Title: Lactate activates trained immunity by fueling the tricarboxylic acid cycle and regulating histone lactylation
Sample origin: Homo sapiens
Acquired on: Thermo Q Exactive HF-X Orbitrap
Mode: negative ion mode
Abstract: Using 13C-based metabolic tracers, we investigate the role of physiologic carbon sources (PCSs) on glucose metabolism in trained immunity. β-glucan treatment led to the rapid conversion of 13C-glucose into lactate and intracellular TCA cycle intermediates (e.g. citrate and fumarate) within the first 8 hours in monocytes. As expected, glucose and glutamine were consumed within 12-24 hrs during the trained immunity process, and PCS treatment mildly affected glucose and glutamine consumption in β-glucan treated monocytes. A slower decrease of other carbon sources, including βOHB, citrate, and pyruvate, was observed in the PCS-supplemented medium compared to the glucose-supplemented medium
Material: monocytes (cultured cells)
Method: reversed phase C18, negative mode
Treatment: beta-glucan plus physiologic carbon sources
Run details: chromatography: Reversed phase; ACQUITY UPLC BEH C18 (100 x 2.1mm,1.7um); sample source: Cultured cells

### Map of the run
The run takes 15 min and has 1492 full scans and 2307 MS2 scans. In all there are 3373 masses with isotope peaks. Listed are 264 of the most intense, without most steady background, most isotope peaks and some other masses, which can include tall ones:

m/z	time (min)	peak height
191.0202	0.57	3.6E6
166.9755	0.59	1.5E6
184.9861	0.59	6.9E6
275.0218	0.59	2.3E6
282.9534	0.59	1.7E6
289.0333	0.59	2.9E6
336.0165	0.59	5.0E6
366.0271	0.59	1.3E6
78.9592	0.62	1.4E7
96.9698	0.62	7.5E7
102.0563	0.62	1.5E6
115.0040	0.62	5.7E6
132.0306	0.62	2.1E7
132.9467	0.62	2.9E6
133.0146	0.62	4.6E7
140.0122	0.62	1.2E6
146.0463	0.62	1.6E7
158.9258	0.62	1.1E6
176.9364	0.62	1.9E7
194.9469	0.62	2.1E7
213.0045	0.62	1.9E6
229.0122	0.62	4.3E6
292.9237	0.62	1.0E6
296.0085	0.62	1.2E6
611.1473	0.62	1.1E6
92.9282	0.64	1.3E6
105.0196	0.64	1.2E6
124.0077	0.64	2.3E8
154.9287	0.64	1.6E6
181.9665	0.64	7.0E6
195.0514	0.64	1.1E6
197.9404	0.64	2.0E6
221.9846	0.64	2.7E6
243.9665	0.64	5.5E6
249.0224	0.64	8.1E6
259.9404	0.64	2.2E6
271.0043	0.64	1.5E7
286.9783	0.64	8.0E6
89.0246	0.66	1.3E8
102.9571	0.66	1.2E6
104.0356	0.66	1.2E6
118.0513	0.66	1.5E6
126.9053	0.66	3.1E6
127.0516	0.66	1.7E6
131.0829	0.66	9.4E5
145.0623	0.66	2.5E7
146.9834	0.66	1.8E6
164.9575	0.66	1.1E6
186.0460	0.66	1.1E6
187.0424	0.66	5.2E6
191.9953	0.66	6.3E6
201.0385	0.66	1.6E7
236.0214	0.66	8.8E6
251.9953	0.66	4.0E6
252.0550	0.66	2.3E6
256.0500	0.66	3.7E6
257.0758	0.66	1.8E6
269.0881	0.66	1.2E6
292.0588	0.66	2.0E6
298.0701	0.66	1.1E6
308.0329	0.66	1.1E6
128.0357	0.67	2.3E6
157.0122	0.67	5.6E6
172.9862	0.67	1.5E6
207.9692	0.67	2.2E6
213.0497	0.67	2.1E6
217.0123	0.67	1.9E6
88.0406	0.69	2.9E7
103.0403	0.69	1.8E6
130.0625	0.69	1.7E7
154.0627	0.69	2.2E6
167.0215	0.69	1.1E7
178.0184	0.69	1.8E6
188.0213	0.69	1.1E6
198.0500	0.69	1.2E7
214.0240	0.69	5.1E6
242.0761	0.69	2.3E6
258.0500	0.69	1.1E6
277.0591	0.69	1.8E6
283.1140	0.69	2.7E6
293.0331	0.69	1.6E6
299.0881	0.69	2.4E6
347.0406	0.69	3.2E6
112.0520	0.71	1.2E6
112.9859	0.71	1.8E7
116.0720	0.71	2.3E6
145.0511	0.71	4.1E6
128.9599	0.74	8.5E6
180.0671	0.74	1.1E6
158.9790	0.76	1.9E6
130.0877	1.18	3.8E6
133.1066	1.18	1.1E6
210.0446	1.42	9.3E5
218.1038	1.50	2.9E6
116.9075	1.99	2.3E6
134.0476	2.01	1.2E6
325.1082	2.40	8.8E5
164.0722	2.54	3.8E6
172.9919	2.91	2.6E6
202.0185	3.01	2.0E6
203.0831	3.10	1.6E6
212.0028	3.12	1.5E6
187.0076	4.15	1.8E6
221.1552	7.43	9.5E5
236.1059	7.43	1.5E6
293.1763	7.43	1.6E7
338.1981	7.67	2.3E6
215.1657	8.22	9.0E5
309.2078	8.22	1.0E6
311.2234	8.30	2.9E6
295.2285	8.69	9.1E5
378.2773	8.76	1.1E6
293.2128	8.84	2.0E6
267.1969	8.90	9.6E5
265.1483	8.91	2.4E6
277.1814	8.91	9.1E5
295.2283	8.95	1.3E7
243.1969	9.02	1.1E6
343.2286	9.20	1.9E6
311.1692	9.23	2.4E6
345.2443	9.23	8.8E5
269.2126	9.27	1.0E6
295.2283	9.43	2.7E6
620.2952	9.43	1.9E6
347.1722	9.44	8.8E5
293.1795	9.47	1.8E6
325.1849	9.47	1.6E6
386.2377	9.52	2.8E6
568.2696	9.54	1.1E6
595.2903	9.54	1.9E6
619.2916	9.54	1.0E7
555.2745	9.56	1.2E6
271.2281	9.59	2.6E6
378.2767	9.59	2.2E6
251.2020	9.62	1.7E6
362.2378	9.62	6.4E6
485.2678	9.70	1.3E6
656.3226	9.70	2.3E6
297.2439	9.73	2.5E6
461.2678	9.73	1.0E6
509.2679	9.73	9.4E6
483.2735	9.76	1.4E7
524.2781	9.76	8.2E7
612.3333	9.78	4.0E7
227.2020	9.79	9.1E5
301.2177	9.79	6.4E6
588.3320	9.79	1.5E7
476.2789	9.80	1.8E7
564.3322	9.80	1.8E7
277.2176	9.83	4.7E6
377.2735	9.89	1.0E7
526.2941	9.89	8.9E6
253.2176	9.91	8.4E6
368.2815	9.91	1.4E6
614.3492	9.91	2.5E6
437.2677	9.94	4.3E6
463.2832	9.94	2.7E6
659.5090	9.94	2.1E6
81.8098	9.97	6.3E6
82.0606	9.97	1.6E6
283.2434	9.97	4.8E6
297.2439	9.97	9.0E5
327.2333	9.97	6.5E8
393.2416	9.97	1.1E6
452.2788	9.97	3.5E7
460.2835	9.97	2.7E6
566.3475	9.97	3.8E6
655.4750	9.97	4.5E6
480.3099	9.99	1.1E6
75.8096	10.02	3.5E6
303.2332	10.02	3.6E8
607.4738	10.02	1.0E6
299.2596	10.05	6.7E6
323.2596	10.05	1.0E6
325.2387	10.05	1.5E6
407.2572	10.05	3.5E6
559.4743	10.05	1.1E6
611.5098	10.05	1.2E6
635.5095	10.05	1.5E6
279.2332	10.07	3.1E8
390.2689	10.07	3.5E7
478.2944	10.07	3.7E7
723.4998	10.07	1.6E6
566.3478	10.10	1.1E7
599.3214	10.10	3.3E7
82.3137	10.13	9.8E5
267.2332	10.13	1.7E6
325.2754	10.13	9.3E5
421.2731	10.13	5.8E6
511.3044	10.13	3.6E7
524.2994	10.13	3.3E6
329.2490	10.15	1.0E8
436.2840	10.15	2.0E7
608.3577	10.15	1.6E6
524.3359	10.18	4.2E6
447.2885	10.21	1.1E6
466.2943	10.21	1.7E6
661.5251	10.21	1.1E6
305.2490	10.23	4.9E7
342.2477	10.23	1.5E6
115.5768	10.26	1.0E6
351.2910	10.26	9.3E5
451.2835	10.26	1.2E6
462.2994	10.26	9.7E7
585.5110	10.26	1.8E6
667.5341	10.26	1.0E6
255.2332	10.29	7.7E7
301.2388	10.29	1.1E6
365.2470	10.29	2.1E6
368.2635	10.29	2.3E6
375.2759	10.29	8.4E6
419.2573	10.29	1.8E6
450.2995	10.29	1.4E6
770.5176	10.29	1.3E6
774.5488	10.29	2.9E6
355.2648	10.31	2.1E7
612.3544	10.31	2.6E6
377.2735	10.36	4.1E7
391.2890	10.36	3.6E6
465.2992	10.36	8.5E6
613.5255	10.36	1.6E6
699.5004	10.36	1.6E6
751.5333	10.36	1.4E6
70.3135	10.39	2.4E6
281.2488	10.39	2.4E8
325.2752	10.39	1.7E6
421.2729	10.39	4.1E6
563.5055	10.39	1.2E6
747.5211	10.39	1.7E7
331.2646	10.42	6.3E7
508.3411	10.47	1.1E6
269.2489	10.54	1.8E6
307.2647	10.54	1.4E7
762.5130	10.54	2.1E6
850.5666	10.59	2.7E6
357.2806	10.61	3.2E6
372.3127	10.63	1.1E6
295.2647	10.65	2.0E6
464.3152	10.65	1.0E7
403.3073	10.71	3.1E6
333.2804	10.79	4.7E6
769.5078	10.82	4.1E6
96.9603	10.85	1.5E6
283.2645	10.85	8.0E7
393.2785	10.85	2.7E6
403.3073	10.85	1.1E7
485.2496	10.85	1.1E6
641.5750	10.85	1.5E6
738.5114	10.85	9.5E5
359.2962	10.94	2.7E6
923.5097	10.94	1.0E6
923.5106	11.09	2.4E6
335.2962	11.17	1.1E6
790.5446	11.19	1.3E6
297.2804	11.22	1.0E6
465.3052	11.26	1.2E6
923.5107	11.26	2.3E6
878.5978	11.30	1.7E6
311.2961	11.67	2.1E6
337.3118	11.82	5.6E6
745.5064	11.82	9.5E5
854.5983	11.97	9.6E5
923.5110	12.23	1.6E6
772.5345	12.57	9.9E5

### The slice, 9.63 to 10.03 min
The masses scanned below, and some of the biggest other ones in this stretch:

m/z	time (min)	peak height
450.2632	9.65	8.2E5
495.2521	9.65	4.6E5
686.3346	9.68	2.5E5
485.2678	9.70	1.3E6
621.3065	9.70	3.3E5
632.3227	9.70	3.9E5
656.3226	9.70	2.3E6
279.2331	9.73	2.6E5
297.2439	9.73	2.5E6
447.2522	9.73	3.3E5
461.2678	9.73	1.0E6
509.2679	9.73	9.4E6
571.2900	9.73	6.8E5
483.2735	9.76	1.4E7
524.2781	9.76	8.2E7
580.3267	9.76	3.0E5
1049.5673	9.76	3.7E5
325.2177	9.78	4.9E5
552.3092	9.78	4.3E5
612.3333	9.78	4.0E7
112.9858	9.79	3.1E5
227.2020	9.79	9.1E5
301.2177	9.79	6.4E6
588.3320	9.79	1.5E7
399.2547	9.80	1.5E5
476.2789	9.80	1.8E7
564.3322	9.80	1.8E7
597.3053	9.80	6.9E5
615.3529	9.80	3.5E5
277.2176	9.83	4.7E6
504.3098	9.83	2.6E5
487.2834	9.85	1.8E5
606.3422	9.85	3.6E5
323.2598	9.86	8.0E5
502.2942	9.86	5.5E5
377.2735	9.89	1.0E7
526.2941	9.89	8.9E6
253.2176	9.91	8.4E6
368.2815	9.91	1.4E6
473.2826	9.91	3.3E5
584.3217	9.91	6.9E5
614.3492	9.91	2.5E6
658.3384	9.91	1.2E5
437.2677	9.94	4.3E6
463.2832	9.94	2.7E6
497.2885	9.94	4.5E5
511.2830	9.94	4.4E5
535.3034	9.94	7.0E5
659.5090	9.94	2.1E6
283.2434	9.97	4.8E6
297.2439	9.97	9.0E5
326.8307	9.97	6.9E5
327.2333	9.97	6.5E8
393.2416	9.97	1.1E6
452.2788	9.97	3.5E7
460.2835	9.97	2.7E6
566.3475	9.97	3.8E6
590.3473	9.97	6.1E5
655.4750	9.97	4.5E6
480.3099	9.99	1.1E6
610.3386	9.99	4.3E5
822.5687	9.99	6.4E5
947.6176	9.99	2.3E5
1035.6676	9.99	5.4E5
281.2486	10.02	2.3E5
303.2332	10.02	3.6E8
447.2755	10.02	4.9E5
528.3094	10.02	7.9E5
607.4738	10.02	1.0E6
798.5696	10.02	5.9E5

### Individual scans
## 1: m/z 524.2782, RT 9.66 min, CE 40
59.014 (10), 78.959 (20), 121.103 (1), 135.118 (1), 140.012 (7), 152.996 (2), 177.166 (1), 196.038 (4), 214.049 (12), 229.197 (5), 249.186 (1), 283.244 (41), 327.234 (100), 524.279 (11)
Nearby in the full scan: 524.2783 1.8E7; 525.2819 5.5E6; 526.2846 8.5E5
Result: Fragments are those of a lysophosphatidylethanolamine. Mass fits LPE 22:6, C27H44NO7P, as [M-H]-. The chain is known only by its carbons and double bonds.
Annotated peaks:
- m/z 59.014 C2H3O2-
- m/z 78.959 O3P-
- m/z 140.012 C2H7NO4P-
- m/z 214.049 C5H13NO6P-
- m/z 229.197 C17H25-
- m/z 283.244 C21H31-
- m/z 524.279 precursor

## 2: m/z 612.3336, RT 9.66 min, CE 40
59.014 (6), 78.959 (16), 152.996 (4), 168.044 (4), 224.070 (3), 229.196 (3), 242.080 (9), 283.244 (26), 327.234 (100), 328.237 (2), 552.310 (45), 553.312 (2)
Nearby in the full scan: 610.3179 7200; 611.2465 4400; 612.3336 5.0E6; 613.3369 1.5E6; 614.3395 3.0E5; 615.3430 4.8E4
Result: Fragments are those of a lysophosphatidylcholine. Mass fits LPC 22:6, C30H50NO7P, as [M+HCOO]-. Double-bond position and branching are not determined.
Annotated peaks:
- m/z 59.014 C2H3O2-
- m/z 78.959 O3P-
- m/z 152.996 C3H6O5P-
- m/z 168.044 C4H11NO4P-
- m/z 242.080 C7H17NO6P-
- m/z 283.244 C21H31-
- m/z 552.310 C29H47NO7P- (loss of C2H4O2)

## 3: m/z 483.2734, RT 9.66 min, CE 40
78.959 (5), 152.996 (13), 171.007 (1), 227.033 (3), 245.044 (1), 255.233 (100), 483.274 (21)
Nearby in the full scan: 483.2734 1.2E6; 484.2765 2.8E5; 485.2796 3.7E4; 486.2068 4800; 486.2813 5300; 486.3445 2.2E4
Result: lysophosphatidylglycerol; LPG 16:0; C22H45O9P; [M-H]-. The spectrum gives chain length, not branching or attachment site.
Annotated peaks:
- m/z 78.959 O3P-
- m/z 152.996 C3H6O5P-
- m/z 255.233 C16H31O2-
- m/z 483.274 precursor

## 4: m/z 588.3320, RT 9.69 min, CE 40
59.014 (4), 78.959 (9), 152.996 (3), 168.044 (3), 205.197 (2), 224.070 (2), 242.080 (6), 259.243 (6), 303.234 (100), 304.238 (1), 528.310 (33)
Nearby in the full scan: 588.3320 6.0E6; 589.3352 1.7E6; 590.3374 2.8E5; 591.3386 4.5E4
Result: LPC 20:4, C28H50NO7P, [M+HCOO]-; lysophosphatidylcholine by its class-specific fragments.
Annotated peaks:
- m/z 59.014 C2H3O2-
- m/z 78.959 O3P-
- m/z 242.080 C7H17NO6P-
- m/z 259.243 C19H31-
- m/z 303.234 C20H31O2-
- m/z 528.310 C27H47NO7P- (loss of C2H4O2)

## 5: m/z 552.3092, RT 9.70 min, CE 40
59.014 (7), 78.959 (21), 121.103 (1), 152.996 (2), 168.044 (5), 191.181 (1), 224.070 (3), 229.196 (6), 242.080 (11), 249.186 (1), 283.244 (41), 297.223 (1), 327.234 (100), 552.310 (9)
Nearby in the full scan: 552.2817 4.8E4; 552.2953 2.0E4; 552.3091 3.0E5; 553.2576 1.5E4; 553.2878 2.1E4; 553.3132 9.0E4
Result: Elutes with scan 2, which has this ion among its fragments, so it may be a piece broken off in the ion source. From this scan alone: Likely formula C29H48NO7P ([M-H]-, ion C29H47NO7P-). (p = 0.97). Likely class: Glycerophospholipids.
Annotated peaks:
- m/z 59.014 C2H3O2-
- m/z 78.959 O3P-
- m/z 168.044 C4H11NO4P-
- m/z 229.196 C17H25-
- m/z 242.080 C7H17NO6P-
- m/z 283.244 C21H31-
- m/z 552.310 precursor
Candidates for C29H48NO7P [M-H]-, with the chance of each:
- 0.13 CCC=CCC=CCC=CCC=CCC=CCC=CCCC(=O)OCC(O)COP(=O)(O)OCCN(C)C (in silico)
- 0.87 none of these

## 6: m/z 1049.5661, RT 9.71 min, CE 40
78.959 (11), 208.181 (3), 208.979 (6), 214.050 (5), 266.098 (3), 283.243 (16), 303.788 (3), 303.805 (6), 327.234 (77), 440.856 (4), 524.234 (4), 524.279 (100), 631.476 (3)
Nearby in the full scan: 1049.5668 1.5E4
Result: Appears at about the same time as scan 1, and together they fit one molecule, C27H44NO7P, as [M-H]- there and [2M-H]- here. The ion is then C54H87N2O14P2-.
Annotated peaks:
- m/z 78.959 O3P-
- m/z 214.050 C5H13NO6P-

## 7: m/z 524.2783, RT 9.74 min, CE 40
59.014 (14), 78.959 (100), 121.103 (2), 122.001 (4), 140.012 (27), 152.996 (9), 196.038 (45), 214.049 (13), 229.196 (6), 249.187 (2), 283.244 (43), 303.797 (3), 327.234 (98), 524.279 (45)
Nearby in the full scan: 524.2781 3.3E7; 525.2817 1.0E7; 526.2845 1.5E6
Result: Fragments are those of a lysophosphatidylethanolamine. Mass fits LPE 22:6, C27H44NO7P, as [M-H]-.
Annotated peaks:
- m/z 59.014 C2H3O2-
- m/z 78.959 O3P-
- m/z 140.012 C2H7NO4P-
- m/z 152.996 C3H6O5P-
- m/z 196.038 C5H11NO5P-
- m/z 214.049 C5H13NO6P-
- m/z 229.196 C17H25-
- m/z 283.244 C21H31-
- m/z 524.279 precursor

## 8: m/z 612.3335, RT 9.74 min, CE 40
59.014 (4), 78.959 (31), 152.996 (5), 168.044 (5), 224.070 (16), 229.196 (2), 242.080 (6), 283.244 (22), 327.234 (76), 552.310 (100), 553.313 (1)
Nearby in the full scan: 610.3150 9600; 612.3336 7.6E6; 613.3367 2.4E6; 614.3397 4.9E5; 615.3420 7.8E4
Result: Lipid: LPC 22:6 (C30H50NO7P, [M+HCOO]-).
Annotated peaks:
- m/z 59.014 C2H3O2-
- m/z 78.959 O3P-
- m/z 152.996 C3H6O5P-
- m/z 168.044 C4H11NO4P-
- m/z 224.070 C7H15NO5P-
- m/z 242.080 C7H17NO6P-
- m/z 283.244 C21H31-
- m/z 552.310 C29H47NO7P- (loss of C2H4O2)

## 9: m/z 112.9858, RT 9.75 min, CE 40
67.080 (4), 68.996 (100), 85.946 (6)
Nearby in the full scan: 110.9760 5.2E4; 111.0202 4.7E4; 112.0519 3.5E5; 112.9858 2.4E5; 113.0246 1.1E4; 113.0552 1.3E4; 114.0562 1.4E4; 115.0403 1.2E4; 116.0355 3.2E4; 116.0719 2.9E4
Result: Tentatively Trifluoroacetic acid, O=C(O)C(F)(F)F (C2HF3O2, [M-H]-). (p = 0.56). Likely class: Carboxylic acids and derivatives.
Annotated peaks:
- m/z 68.996 CF3- (loss of CO2)
Candidates for C2HF3O2 [M-H]-, with the chance of each:
- 0.56 Trifluoroacetic acid, O=C(O)C(F)(F)F
- 0.09 2,2-difluoro-2-hydroxyacetyl fluoride, O=C(F)C(O)(F)F
- 0.04 3,3,4-trifluorodioxetane, FC1OOC1(F)F
- 0.31 none of these

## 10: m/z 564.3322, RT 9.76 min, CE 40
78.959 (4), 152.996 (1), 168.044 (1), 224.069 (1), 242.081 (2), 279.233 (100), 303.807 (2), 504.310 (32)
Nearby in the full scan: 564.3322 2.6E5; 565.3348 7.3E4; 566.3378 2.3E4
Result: Level 3: LPC 18:2 | C26H50NO7P | [M+HCOO]-. The chain is known only by its carbons and double bonds.
Annotated peaks:
- m/z 78.959 O3P-
- m/z 279.233 C18H31O2-
- m/z 504.310 C25H47NO7P- (loss of C2H4O2)

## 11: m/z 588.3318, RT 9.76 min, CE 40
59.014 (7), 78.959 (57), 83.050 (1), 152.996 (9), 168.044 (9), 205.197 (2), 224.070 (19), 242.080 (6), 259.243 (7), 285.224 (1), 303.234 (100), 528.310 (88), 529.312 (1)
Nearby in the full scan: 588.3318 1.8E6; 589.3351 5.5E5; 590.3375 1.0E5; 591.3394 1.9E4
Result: Fragments are those of a lysophosphatidylcholine. Mass fits LPC 20:4, C28H50NO7P, as [M+HCOO]-.
Annotated peaks:
- m/z 59.014 C2H3O2-
- m/z 78.959 O3P-
- m/z 152.996 C3H6O5P-
- m/z 168.044 C4H11NO4P-
- m/z 224.070 C7H15NO5P-
- m/z 242.080 C7H17NO6P-
- m/z 259.243 C19H31-
- m/z 303.234 C20H31O2-
- m/z 528.310 C27H47NO7P- (loss of C2H4O2)

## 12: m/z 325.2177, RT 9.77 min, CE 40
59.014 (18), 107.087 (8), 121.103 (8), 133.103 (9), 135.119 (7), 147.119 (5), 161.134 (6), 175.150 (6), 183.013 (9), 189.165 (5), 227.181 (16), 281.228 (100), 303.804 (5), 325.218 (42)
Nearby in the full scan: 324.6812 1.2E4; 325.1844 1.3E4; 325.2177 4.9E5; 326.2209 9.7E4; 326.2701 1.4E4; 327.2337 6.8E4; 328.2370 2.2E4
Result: Likely formula C22H30O2 ([M-H]-, ion C22H29O2-). (p = 0.98).
Annotated peaks:
- m/z 59.014 C2H3O2-
- m/z 107.087 C8H11-
- m/z 121.103 C9H13-
- m/z 133.103 C10H13- (loss of C12H16O2)
- m/z 135.119 C10H15- (loss of C12H14O2)
- m/z 147.119 C11H15- (loss of C11H14O2)
- m/z 161.134 C12H17- (loss of C10H12O2)
- m/z 175.150 C13H19- (loss of C9H10O2)
- m/z 189.165 C14H21- (loss of C8H8O2)
- m/z 227.181 C17H23- (loss of C5H6O2)
- m/z 281.228 C21H29- (loss of CO2)
- m/z 325.218 precursor

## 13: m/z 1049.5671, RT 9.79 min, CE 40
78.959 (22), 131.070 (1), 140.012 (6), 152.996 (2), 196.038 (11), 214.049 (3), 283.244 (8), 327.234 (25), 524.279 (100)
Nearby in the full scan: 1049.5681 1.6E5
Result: Comes out with scan 1, and together they fit one molecule, C27H44NO7P, as [M-H]- there and [2M-H]- here. The ion is then C54H87N2O14P2-.

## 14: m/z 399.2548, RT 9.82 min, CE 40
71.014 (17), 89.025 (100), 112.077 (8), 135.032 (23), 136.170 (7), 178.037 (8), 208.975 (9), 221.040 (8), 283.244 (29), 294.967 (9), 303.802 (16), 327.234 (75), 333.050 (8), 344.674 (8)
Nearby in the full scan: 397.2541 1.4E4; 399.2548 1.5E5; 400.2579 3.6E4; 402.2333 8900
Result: Not annotated.

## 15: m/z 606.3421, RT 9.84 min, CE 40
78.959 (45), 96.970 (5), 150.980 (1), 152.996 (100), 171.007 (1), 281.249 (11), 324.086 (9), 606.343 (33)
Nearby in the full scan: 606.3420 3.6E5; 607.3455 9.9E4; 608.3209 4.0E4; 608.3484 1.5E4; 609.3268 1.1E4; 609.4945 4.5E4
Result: [M-H]- of C29H54NO10P; a weak lead is CCCCCCC=CCCCCCCCC(=O)OCC(O)COP(=O)(O)OCC(NC(=O)CCCCCC)C(=O)O or something close to it. (p = 0.52). Likely class: Glycerophospholipids.
Annotated peaks:
- m/z 78.959 O3P-
- m/z 96.970 H2O4P-
- m/z 152.996 C3H6O5P-
- m/z 281.249 C18H33O2-
- m/z 606.343 precursor

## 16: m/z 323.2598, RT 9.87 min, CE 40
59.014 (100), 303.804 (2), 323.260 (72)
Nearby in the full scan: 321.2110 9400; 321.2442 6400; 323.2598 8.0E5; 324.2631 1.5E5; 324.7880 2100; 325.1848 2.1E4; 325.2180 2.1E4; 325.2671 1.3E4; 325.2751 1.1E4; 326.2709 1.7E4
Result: Ion formula C20H35O3-; adduct and structure open. A better scan would help confirm this. (p = 0.92).
Annotated peaks:
- m/z 59.014 C2H3O2-
- m/z 323.260 precursor

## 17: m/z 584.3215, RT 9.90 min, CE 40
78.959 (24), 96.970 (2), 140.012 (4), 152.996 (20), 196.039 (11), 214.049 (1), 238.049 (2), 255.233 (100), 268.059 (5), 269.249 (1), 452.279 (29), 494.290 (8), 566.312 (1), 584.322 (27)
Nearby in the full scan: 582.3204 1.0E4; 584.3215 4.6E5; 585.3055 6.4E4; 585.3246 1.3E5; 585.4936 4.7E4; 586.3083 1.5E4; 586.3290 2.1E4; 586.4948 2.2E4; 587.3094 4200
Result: Likely formula C26H52NO11P ([M-H]-, ion C26H51NO11P-). (p = 0.73).
Annotated peaks:
- m/z 78.959 O3P-
- m/z 140.012 C2H7NO4P-
- m/z 152.996 C3H6O5P-
- m/z 196.039 C5H11NO5P-
- m/z 255.233 C16H31O2-
- m/z 268.059 C8H15NO7P-
- m/z 452.279 C21H43NO7P- (loss of C5H8O4)
- m/z 494.290 C23H45NO8P- (loss of C3H6O3)
- m/z 584.322 precursor
Candidates for C26H52NO11P [M-H]-, with the chance of each:
- 0.11 CCCCCCCCCCCCCCCC(=O)OCC(COP(=O)(O)OCCN)OC1OCC(O)C(O)C1O (in silico)
- 0.89 none of these

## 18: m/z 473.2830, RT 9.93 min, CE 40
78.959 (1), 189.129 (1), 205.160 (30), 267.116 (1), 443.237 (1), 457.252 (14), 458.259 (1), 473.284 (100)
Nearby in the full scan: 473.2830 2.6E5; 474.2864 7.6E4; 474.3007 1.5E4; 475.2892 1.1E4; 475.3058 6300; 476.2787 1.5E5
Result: Likely formula C28H43O4P ([M-H]-, ion C28H42O4P-). (p = 0.99).
Annotated peaks:
- m/z 78.959 O3P-
- m/z 205.160 C14H21O-
- m/z 267.116 C14H20O3P-
- m/z 457.252 C27H38O4P- (loss of CH4)
- m/z 473.284 precursor
Candidates for C28H43O4P [M-H]-, with the chance of each:
- 0.44 bis(2,4-ditert-butylphenyl) hydrogen phosphate, CC(C)(C)c1ccc(OP(=O)(O)Oc2ccc(C(C)(C)C)cc2C(C)(C)C)c(C(C)(C)C)c1
- 0.11 bis(3,5-ditert-butyl-4-hydroxyphenyl)phosphinic acid, CC(C)(C)c1cc(P(=O)(O)c2cc(C(C)(C)C)c(O)c(C(C)(C)C)c2)cc(C(C)(C)C)c1O
- 0.04 bis(3,5-ditert-butylphenyl) hydrogen phosphate, CC(C)(C)c1cc(OP(=O)(O)Oc2cc(C(C)(C)C)cc(C(C)(C)C)c2)cc(C(C)(C)C)c1
- 0.41 none of these

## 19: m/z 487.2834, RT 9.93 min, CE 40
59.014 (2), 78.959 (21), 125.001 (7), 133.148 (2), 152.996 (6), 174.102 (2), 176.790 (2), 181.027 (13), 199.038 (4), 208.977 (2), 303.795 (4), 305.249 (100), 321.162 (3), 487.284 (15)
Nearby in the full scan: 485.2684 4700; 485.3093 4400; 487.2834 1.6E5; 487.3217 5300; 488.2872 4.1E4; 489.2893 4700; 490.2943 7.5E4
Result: Likely formula C25H45O7P ([M-H]-, ion C25H44O7P-). (p = 0.95). Likely class: Glycerophospholipids.
Annotated peaks:
- m/z 78.959 O3P-
- m/z 125.001 C2H6O4P-
- m/z 152.996 C3H6O5P-
- m/z 181.027 C5H10O5P-
- m/z 305.249 C20H33O2- (loss of C5H11O5P)
- m/z 487.284 precursor
Candidates for C25H45O7P [M-H]-, with the chance of each:
- 0.50 CCCCCC=CCC=CCC=CCCCCCCC(=O)OCC(O)COP(=O)(O)OCC
- 0.50 none of these

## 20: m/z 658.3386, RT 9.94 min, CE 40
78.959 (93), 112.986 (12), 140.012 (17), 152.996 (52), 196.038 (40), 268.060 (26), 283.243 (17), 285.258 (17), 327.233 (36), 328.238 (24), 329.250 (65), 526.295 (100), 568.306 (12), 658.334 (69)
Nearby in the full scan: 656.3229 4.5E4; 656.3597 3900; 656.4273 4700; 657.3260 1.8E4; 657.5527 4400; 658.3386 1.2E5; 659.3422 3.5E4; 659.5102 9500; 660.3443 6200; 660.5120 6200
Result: Losses from the precursor: C5H8O4 to 526.295.

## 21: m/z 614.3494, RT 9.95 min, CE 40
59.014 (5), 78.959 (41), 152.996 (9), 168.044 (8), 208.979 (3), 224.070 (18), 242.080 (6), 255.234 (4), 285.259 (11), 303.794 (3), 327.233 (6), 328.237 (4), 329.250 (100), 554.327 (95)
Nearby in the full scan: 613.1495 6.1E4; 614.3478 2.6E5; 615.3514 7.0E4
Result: LPC 22:5, C30H52NO7P, [M+HCOO]-; lysophosphatidylcholine by its class-specific fragments.
Annotated peaks:
- m/z 59.014 C2H3O2-
- m/z 78.959 O3P-
- m/z 152.996 C3H6O5P-
- m/z 168.044 C4H11NO4P-
- m/z 224.070 C7H15NO5P-
- m/z 242.080 C7H17NO6P-
- m/z 255.234 C16H31O2-
- m/z 285.259 C21H33-
- m/z 329.250 C22H33O2-
- m/z 554.327 C29H49NO7P- (loss of C2H4O2)

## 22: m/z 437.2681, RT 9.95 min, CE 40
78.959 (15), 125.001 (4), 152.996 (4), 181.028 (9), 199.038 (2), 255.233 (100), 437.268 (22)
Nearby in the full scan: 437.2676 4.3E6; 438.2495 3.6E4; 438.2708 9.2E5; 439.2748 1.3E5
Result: Likely formula C21H43O7P ([M-H]-, ion C21H42O7P-). (p = 0.99). Likely class: Glycerophospholipids.
Annotated peaks:
- m/z 78.959 O3P-
- m/z 125.001 C2H6O4P-
- m/z 181.028 C5H10O5P-
- m/z 255.233 C16H31O2- (loss of C5H11O5P)
- m/z 437.268 precursor
Candidates for C21H43O7P [M-H]-, with the chance of each:
- 0.50 CCCCCCCCCCCCCCCC(=O)OCC(O)COP(=O)(O)OCC
- 0.10 CCCCCCCCCCCCCCCC(=O)OCC(O)COP(=O)(OC)OC
- 0.04 CCCCCCCCCCCCCCCC(=O)OC(CO)COP(=O)(O)OCC (in silico)
- 0.36 none of these

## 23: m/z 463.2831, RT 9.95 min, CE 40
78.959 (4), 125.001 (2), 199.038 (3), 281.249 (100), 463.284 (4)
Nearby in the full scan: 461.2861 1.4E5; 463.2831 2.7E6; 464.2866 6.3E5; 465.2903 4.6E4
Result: Likely formula C23H45O7P ([M-H]-, ion C23H44O7P-). (p = 0.99). Likely class: Glycerophospholipids.
Annotated peaks:
- m/z 78.959 O3P-
- m/z 281.249 C18H33O2- (loss of C5H11O5P)
- m/z 463.284 precursor
Candidates for C23H45O7P [M-H]-, with the chance of each:
- 0.49 CCCCCCCCC=CCCCCCCCC(=O)OCC(O)COP(=O)(O)OCC
- 0.05 CCCCCCCCC=CCCCCCCCC(=O)OC(CO)COP(=O)(O)OCC (in silico)
- 0.46 none of these

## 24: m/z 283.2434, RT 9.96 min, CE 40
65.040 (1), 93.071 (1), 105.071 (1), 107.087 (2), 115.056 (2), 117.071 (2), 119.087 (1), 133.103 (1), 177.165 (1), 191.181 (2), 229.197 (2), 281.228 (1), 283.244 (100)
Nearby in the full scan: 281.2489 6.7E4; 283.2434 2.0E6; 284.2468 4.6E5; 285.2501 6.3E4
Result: Ion formula C21H31-; adduct and structure open. Possibly formed in the source. (p = 0.96).
Annotated peaks:
- m/z 65.040 C5H5-
- m/z 93.071 C7H9- (loss of C14H22)
- m/z 105.071 C8H9- (loss of C13H22)
- m/z 107.087 C8H11- (loss of C13H20)
- m/z 115.056 C9H7- (loss of C12H24)
- m/z 117.071 C9H9- (loss of C12H22)
- m/z 119.087 C9H11- (loss of C12H20)
- m/z 133.103 C10H13- (loss of C11H18)
- m/z 177.165 C13H21- (loss of C8H10)
- m/z 191.181 C14H23- (loss of C7H8)
- m/z 229.197 C17H25- (loss of C4H6)
- m/z 283.244 precursor

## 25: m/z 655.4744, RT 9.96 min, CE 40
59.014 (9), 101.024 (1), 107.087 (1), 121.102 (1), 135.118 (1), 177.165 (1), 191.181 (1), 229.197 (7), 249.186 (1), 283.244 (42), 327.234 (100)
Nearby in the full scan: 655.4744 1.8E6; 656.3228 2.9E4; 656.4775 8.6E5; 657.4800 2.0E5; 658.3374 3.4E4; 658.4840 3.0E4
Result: Ion formula C44H63O4-; adduct and structure open. (p = 1.00). Likely class: Fatty Acyls.
Annotated peaks:
- m/z 59.014 C2H3O2-
- m/z 229.197 C17H25-
- m/z 283.244 C21H31-
- m/z 327.234 C22H31O2-

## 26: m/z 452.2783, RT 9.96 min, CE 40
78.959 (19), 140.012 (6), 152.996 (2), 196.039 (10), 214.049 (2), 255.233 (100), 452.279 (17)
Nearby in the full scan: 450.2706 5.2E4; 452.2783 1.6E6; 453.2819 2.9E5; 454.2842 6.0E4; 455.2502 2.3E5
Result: Fragments are those of a lysophosphatidylethanolamine. Mass fits LPE 16:0, C21H44NO7P, as [M-H]-.
Annotated peaks:
- m/z 78.959 O3P-
- m/z 140.012 C2H7NO4P-
- m/z 196.039 C5H11NO5P-
- m/z 255.233 C16H31O2- (loss of C5H12NO5P)
- m/z 452.279 precursor

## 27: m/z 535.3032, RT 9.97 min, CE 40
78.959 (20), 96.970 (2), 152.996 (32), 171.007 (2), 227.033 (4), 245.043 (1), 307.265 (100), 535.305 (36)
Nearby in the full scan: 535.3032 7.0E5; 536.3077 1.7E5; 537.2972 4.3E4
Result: lysophosphatidylglycerol; LPG 20:2; C26H49O9P; [M-H]-.
Annotated peaks:
- m/z 78.959 O3P-
- m/z 152.996 C3H6O5P-
- m/z 307.265 C20H35O2-
- m/z 535.305 precursor

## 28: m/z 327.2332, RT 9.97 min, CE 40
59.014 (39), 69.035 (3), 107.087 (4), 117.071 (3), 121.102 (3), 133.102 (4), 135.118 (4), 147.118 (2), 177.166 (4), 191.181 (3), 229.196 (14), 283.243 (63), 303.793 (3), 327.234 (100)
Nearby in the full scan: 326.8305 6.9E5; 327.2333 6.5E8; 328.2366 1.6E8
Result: Lipid FA 22:6 (C22H32O2, [M-H]-), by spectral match. Double-bond position and branching are not determined. Belongs to fatty acid.
Annotated peaks:
- m/z 59.014 C2H3O2-
- m/z 69.035 C4H5O-
- m/z 107.087 C8H11-
- m/z 117.071 C9H9-
- m/z 121.102 C9H13-
- m/z 133.102 C10H13- (loss of C12H18O2)
- m/z 135.118 C10H15- (loss of C12H16O2)
- m/z 147.118 C11H15- (loss of C11H16O2)
- m/z 177.166 C13H21- (loss of C9H10O2)
- m/z 191.181 C14H23- (loss of C8H8O2)
- m/z 229.196 C17H25- (loss of C5H6O2)
- m/z 283.243 C21H31- (loss of CO2)
- m/z 327.234 precursor

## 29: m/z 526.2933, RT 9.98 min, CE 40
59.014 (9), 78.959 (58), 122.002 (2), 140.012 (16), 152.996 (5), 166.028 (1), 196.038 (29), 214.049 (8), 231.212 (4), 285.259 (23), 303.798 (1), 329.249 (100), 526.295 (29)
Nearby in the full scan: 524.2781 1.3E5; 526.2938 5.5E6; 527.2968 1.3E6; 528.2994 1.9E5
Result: Level 3: LPE 22:5 | C27H46NO7P | [M-H]-.
Annotated peaks:
- m/z 59.014 C2H3O2-
- m/z 78.959 O3P-
- m/z 140.012 C2H7NO4P-
- m/z 152.996 C3H6O5P-
- m/z 196.038 C5H11NO5P-
- m/z 214.049 C5H13NO6P-
- m/z 285.259 C21H33-
- m/z 329.249 C22H33O2- (loss of C5H12NO5P)
- m/z 526.295 precursor

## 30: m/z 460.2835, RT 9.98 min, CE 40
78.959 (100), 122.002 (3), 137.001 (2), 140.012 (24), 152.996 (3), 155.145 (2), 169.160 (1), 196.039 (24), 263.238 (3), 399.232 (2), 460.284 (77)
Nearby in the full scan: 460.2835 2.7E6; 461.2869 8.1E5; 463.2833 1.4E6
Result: A weak lead: LPE O-18:3, C23H44NO6P, [M-H]-. (p = 0.61).
Annotated peaks:
- m/z 78.959 O3P-
- m/z 140.012 C2H7NO4P-
- m/z 196.039 C5H11NO5P-
- m/z 460.284 precursor

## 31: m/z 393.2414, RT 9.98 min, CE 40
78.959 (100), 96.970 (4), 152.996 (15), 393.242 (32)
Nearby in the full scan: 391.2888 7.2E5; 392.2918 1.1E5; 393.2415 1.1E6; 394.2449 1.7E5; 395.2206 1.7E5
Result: Likely formula C19H39O6P ([M-H]-, ion C19H38O6P-). (p = 0.90).
Annotated peaks:
- m/z 78.959 O3P-
- m/z 96.970 H2O4P-
- m/z 152.996 C3H6O5P-
- m/z 393.242 precursor
Candidates, with the chance of each:
- 0.22 1-hexadecylglycerone 3-phosphate, CCCCCCCCCCCCCCCCOCC(=O)COP(=O)(O)O as [M-H]-
- 0.07 [(Z)-octadec-9-enyl] dihydrogen phosphate, CCCCCCCCC=CCCCCCCCCOP(=O)(O)O as [M+HCOO]-
- 0.71 none of these

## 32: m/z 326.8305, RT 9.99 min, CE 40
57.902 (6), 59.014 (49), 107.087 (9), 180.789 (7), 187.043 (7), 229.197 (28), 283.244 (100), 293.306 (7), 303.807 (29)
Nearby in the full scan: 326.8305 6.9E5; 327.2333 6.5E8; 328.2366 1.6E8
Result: No confident match or formula. The spectrum may be mixed.

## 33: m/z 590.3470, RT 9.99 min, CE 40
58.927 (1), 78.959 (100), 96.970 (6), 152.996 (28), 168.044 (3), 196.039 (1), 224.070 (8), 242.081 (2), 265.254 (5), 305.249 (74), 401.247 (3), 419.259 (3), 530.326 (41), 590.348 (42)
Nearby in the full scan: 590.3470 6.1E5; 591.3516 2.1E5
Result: Lipid: LPC 20:3 (C28H52NO7P, [M+HCOO]-). Double-bond position and branching are not determined.
Annotated peaks:
- m/z 78.959 O3P-
- m/z 96.970 H2O4P-
- m/z 152.996 C3H6O5P-
- m/z 224.070 C7H15NO5P-
- m/z 265.254 C18H33O-
- m/z 305.249 C20H33O2-
- m/z 530.326 C27H49NO7P- (loss of C2H4O2)
- m/z 590.348 precursor

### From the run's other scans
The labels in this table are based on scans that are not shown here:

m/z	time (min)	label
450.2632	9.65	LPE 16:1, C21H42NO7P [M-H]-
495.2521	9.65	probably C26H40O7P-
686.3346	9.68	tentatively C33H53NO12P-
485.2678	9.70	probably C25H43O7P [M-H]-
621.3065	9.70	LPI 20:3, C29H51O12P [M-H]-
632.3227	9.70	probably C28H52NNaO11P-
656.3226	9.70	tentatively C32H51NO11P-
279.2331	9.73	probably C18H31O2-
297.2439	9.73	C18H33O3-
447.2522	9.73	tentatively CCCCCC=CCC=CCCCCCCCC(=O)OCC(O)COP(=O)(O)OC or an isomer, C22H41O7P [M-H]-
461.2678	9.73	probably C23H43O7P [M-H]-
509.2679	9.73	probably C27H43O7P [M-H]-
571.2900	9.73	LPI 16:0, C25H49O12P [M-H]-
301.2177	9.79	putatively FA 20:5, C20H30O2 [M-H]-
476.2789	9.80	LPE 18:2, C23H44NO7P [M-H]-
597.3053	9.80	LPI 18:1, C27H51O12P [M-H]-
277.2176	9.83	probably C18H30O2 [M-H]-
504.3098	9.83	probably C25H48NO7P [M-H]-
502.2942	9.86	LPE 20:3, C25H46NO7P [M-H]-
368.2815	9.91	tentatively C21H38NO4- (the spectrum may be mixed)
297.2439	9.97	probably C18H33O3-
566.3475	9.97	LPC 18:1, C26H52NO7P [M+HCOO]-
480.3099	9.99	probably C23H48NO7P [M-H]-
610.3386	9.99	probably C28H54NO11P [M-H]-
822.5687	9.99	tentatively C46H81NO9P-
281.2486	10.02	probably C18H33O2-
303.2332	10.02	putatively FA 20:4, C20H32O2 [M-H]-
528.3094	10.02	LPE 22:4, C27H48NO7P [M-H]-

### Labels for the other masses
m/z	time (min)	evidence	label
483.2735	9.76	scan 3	LPG 16:0, C22H45O9P [M-H]-
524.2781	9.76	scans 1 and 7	LPE 22:6, C27H44NO7P [M-H]-
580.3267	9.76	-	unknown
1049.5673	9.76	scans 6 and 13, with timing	probably [2M-H]- of the molecule that gives 524.2781 (LPE 22:6)
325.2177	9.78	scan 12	probably C22H30O2 [M-H]-
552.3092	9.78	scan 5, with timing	C29H47NO7P-, probably an in-source fragment of the molecule that gives 612.3333 (LPC 22:6)
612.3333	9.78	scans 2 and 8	LPC 22:6, C30H50NO7P [M+HCOO]-
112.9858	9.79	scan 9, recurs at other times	tentatively Trifluoroacetic acid, C2HF3O2 [M-H]-, usually a lab contaminant (perhaps background, or a peak's tail)
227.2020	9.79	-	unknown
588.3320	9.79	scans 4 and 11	LPC 20:4, C28H50NO7P [M+HCOO]-
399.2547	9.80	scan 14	unknown
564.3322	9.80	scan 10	LPC 18:2, C26H50NO7P [M+HCOO]-
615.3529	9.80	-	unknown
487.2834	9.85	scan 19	probably C25H45O7P [M-H]-
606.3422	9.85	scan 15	tentatively CCCCCCC=CCCCCCCCC(=O)OCC(O)COP(=O)(O)OCC(NC(=O)CCCCCC)C(=O)O or an isomer, C29H54NO10P [M-H]-
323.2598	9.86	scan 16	probably C20H35O3-
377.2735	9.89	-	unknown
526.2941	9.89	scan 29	LPE 22:5, C27H46NO7P [M-H]-
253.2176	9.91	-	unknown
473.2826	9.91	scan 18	probably C28H43O4P [M-H]-
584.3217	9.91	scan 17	probably C26H52NO11P [M-H]-
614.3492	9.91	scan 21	LPC 22:5, C30H52NO7P [M+HCOO]-
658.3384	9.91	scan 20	unknown
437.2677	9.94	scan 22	probably C21H43O7P [M-H]-
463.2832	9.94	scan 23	probably C23H45O7P [M-H]-
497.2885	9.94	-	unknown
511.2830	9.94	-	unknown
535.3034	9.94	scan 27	LPG 20:2, C26H49O9P [M-H]-
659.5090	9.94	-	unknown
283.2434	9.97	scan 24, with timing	C21H31-, probably an in-source fragment of the molecule that gives 327.2333 (putatively FA 22:6)
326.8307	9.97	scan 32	unknown
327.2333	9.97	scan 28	putatively FA 22:6, C22H32O2 [M-H]-
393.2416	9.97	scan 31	probably C19H39O6P [M-H]-
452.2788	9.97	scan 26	LPE 16:0, C21H44NO7P [M-H]-
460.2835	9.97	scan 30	tentatively LPE O-18:3, C23H44NO6P [M-H]-
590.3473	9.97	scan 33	LPC 20:3, C28H52NO7P [M+HCOO]-
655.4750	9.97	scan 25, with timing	probably [2M-H]- of the molecule that gives 327.2333 (putatively FA 22:6)
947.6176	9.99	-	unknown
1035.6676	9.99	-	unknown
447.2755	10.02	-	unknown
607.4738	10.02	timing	probably [2M-H]- of the molecule that gives 303.2332 (putatively FA 20:4)
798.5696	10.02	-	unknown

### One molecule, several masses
- At 9.76 min, 2 masses probably come from one molecule, LPE 22:6 (C27H44NO7P): 524.2781 [M-H]- and 1049.5673 [2M-H]-.
- At 9.78 min, 2 masses probably come from one molecule, LPC 22:6 (C30H50NO7P): 612.3333 [M+HCOO]- and 552.3092 fragment.
- At 9.97 min, 3 masses probably come from one molecule, putatively FA 22:6 (C22H32O2): 327.2333 [M-H]-, 655.4750 [2M-H]- and 283.2434 fragment.
- At 10.02 min, 2 masses probably come from one molecule, putatively FA 20:4 (C20H32O2): 303.2332 [M-H]- and 607.4738 [2M-H]-.